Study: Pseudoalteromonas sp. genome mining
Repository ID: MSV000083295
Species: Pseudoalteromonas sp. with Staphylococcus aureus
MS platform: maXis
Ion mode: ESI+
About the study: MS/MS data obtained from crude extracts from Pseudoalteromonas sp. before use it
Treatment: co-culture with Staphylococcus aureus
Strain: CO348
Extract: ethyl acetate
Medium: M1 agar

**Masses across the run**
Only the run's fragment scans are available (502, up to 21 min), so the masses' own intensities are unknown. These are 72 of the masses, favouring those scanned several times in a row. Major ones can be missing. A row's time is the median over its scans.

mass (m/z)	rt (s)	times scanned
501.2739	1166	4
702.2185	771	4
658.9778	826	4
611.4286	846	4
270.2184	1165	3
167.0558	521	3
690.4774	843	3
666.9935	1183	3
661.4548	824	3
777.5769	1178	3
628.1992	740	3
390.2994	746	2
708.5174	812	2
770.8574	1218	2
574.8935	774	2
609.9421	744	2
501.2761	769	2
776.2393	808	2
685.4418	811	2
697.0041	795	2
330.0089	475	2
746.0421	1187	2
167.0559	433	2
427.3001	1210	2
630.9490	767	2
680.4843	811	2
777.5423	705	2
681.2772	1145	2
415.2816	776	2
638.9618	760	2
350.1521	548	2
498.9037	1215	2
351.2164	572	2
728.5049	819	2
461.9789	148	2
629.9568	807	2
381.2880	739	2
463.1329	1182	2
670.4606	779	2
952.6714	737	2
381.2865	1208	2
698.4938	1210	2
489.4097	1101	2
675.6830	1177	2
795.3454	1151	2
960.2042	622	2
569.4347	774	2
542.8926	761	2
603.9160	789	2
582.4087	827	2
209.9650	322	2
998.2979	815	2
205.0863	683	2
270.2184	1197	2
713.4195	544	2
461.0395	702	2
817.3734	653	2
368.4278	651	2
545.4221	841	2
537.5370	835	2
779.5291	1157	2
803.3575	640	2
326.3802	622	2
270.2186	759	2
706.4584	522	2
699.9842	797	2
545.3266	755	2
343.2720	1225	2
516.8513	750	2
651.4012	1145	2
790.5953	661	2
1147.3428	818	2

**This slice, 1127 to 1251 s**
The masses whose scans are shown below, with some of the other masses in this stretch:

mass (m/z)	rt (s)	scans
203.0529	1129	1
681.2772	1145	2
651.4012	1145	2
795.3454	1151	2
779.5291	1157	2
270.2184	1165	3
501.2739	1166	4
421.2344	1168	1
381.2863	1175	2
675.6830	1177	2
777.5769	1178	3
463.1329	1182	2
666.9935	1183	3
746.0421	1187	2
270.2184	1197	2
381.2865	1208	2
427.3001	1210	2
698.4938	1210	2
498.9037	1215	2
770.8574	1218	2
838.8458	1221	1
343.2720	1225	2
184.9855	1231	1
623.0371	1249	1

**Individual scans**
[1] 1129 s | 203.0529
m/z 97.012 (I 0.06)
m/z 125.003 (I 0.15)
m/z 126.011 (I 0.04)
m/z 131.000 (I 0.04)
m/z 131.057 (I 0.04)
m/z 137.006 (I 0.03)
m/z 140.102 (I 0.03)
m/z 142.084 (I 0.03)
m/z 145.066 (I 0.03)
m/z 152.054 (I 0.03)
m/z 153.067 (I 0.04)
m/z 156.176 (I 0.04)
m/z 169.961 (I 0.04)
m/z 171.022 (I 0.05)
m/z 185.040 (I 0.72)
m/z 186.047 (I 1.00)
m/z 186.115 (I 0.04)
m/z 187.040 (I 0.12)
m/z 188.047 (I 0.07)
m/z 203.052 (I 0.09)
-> Ion formula probably C12H11OS+. A better scan would help confirm this. Much of the strong signal is not assigned to this ion.

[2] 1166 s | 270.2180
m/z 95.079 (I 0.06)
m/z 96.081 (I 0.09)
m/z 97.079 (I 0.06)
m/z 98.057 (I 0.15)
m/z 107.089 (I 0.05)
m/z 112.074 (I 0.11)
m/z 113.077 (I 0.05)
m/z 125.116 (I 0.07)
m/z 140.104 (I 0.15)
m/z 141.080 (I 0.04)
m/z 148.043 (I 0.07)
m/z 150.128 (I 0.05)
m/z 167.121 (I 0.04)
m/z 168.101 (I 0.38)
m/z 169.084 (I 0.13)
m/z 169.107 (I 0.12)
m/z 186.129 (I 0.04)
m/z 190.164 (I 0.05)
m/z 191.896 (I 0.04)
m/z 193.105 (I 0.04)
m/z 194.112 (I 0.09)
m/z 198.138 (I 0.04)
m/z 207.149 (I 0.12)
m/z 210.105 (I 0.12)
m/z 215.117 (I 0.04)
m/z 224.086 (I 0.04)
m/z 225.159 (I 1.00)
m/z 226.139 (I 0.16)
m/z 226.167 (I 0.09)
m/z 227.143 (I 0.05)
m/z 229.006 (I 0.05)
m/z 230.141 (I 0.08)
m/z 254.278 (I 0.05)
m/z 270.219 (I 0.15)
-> Ion formula probably C14H28N3O2+. Estimated probability 0.86.
Peak assignments:
- 96.081: C6H10N+
- 112.074: C6H10NO+
- 150.128: C10H16N+
- 168.101: C9H14NO2+
- 207.149: C12H19N2O+
- 225.159: C12H21N2O2+ loss of C2H7N
- 270.219: C14H28N3O2+ precursor

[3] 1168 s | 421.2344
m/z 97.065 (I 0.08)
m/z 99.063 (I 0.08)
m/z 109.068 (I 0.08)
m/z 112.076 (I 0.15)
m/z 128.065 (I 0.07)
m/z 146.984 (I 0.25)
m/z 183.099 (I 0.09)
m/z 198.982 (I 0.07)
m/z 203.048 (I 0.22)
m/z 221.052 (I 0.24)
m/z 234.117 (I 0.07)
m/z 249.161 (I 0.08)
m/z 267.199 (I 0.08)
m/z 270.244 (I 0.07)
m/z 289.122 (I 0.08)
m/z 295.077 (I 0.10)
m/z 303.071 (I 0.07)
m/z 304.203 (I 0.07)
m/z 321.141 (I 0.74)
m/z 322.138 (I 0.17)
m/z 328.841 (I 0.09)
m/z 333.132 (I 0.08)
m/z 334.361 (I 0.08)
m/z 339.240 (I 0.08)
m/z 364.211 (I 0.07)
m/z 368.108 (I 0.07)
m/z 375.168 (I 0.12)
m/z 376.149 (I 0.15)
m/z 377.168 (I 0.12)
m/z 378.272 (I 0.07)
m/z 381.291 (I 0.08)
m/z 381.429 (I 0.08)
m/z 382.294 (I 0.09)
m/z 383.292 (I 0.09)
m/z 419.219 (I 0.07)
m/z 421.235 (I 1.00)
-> [M+Na]+ of C18H39O7P; best candidate, uncertain: Tri(butoxyethyl)phosphate, CCCCOCCOP(=O)(OCCOCCCC)OCCOCCCC.

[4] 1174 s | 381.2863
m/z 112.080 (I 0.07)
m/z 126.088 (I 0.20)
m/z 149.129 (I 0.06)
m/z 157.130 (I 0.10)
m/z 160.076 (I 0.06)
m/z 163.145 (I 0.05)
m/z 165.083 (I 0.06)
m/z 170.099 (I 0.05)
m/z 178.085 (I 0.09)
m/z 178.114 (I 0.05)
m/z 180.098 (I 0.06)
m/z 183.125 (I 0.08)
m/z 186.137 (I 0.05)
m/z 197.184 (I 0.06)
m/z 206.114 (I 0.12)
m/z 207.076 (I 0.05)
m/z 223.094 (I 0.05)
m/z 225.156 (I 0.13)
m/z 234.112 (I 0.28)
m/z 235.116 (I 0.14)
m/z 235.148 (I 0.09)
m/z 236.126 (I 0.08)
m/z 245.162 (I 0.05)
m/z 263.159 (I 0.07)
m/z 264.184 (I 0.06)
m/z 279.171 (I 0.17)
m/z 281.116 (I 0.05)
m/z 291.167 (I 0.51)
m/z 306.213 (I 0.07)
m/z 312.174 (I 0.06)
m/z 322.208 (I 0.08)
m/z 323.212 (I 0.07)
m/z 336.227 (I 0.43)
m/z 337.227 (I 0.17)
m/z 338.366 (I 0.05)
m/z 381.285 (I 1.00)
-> Ion formula probably C20H37N4O3+. A better scan would help confirm this.

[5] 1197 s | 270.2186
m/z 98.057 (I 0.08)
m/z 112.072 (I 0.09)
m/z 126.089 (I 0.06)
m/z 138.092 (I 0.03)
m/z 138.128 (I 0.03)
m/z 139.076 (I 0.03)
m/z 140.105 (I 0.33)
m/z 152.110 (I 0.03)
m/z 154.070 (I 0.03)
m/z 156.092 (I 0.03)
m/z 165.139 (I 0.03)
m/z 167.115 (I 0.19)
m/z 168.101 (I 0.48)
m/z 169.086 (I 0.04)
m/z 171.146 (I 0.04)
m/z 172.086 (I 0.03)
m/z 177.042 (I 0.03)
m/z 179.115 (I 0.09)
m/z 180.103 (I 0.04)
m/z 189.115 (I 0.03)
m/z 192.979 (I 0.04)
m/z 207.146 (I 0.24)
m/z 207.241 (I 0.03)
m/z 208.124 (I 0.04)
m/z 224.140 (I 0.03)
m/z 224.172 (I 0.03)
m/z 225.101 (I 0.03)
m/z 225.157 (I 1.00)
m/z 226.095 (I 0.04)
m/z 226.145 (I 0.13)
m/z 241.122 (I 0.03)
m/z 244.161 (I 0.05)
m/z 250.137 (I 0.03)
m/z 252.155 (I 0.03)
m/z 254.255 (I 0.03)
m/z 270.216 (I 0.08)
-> Ion formula probably C14H28N3O2+. A better scan would help confirm this. Estimated probability 0.84.
Peak assignments:
- 168.101: C9H14NO2+
- 225.157: C12H21N2O2+ loss of C2H7N
- 270.216: C14H28N3O2+ precursor

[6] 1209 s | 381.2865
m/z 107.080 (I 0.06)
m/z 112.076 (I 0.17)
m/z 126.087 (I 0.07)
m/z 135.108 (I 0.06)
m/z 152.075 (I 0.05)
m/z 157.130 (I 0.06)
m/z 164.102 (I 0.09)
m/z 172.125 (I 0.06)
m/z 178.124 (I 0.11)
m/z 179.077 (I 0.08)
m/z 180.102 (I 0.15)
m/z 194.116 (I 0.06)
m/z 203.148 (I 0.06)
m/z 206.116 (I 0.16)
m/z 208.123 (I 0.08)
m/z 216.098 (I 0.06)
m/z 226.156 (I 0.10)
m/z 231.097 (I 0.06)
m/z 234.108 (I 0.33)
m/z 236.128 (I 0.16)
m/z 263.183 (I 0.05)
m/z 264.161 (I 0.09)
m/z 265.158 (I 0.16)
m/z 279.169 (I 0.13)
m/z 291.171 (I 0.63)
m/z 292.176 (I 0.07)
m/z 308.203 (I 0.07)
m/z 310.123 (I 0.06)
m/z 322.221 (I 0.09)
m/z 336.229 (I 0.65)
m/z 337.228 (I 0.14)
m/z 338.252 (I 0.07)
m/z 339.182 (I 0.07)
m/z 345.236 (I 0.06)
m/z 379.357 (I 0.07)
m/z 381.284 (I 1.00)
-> Ion formula probably C20H37N4O3+. A better scan would help confirm this. Estimated probability 0.73.
Peak assignments:
- 107.080: C3H11N2O2+
- 112.076: C6H10NO+
- 164.102: C5H14N3O3+
- 178.124: C11H16NO+
- 180.102: C10H14NO2+
- 203.148: C8H19N4O2+
- 206.116: C12H16NO2+
- 226.156: C11H20N3O2+
- 236.128: C13H18NO3+
- 264.161: C15H22NO3+
- 265.158: C14H21N2O3+
- 279.169: C15H23N2O3+
- 336.229: C18H30N3O3+ loss of C2H7N
- 381.284: C20H37N4O3+ precursor

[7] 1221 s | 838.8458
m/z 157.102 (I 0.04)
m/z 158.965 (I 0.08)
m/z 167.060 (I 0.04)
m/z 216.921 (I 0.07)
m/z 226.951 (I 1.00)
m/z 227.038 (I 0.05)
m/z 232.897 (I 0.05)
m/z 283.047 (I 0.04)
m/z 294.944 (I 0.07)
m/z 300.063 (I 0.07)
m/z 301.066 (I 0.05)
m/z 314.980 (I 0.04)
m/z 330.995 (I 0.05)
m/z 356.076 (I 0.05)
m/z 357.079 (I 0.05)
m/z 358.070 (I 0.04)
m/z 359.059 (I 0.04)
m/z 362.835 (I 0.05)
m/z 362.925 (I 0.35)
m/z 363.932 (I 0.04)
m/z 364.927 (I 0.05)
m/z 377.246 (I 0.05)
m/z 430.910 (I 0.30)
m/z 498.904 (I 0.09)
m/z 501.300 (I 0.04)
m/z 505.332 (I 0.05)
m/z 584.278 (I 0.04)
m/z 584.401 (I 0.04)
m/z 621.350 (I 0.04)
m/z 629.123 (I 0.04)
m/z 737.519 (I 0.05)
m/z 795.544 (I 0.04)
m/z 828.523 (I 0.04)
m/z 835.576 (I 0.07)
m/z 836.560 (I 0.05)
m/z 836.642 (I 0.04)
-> Probably not a sample metabolite as such: salt cluster ion, C12H8O20F6Na11+. Estimated probability 0.89.

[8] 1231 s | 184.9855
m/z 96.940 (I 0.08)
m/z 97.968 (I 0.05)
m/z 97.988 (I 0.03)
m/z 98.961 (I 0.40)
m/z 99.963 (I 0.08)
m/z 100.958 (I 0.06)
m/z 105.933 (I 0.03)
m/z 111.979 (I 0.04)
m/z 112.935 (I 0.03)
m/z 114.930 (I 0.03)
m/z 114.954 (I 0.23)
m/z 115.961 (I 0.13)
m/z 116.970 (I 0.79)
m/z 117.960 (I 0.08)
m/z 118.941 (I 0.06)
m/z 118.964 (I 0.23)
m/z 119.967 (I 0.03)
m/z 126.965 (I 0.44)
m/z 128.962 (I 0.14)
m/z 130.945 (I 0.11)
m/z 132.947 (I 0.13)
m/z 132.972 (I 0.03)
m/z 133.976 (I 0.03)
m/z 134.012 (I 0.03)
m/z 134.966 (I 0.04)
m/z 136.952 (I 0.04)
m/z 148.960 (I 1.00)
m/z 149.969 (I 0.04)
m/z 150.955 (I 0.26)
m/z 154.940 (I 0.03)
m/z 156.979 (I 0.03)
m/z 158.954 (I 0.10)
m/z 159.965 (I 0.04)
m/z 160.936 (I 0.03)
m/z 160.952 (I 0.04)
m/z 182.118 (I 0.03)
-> Reads as inorganic or metal-containing ion. Estimated probability 0.80.

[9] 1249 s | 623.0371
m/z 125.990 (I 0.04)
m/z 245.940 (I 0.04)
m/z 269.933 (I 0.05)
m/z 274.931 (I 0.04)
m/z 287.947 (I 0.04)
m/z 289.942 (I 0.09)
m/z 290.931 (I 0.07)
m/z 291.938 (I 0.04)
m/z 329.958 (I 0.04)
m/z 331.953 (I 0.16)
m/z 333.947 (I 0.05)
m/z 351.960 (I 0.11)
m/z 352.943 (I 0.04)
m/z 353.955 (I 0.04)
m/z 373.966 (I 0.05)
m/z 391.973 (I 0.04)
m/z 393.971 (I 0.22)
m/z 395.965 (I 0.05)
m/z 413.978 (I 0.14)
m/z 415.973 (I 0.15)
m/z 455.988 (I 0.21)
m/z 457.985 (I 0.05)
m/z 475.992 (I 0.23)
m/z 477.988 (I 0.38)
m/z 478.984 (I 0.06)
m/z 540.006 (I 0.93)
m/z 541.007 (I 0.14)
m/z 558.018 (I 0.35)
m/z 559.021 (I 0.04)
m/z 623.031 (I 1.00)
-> Reads as inorganic or metal-containing ion. A better scan would help confirm this. Estimated probability 0.78.

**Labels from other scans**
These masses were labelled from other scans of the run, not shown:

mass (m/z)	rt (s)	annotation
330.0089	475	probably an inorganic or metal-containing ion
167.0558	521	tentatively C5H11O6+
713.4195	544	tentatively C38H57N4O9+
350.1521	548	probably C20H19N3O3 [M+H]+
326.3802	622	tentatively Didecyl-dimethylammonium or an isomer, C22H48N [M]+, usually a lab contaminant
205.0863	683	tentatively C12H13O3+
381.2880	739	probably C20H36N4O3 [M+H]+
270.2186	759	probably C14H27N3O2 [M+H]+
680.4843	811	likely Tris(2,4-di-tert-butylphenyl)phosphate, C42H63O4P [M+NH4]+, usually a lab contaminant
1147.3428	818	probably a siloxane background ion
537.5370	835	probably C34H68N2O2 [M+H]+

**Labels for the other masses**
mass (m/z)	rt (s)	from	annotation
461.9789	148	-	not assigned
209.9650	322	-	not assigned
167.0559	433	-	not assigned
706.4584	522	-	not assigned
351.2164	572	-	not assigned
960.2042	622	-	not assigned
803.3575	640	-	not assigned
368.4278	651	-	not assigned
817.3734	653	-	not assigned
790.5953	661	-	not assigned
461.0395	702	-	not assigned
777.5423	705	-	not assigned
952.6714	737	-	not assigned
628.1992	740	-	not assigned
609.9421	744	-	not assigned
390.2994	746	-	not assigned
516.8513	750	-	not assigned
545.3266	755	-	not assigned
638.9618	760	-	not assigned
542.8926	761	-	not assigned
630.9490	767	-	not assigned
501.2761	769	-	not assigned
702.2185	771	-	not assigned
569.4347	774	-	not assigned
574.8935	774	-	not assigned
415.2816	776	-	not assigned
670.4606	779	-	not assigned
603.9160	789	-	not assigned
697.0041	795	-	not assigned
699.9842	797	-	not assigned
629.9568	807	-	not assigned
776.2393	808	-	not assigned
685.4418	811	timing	probably [M+Na]+ of the molecule that gives 680.4843 (likely Tris(2,4-di-tert-butylphenyl)phosphate), usually a lab contaminant
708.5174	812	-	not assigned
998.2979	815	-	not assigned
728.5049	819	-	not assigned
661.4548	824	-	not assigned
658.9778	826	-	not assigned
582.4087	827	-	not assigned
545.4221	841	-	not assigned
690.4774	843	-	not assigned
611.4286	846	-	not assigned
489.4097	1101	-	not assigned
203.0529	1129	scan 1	tentatively C12H11OS+ (the spectrum may be mixed)
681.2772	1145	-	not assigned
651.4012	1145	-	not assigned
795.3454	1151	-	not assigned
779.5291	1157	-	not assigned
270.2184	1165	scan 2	tentatively C14H28N3O2+
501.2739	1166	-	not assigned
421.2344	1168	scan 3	tentatively Tri(butoxyethyl)phosphate, C18H39O7P [M+Na]+, usually a lab contaminant
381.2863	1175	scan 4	tentatively C20H37N4O3+
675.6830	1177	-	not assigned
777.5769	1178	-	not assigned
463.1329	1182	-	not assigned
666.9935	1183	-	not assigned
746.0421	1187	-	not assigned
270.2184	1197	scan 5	tentatively C14H28N3O2+
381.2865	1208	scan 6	tentatively C20H37N4O3+
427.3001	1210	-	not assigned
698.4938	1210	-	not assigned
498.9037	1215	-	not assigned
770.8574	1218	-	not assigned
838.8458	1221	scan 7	probably a salt cluster ion
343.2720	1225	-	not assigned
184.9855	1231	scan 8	probably an inorganic or metal-containing ion
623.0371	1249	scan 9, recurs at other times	probably an inorganic or metal-containing ion (perhaps background, or a peak's tail)

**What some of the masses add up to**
- At 811 s, 2 masses probably come from one molecule, likely Tris(2,4-di-tert-butylphenyl)phosphate (C42H63O4P), usually a lab contaminant: 680.4843 [M+NH4]+ and 685.4418 [M+Na]+.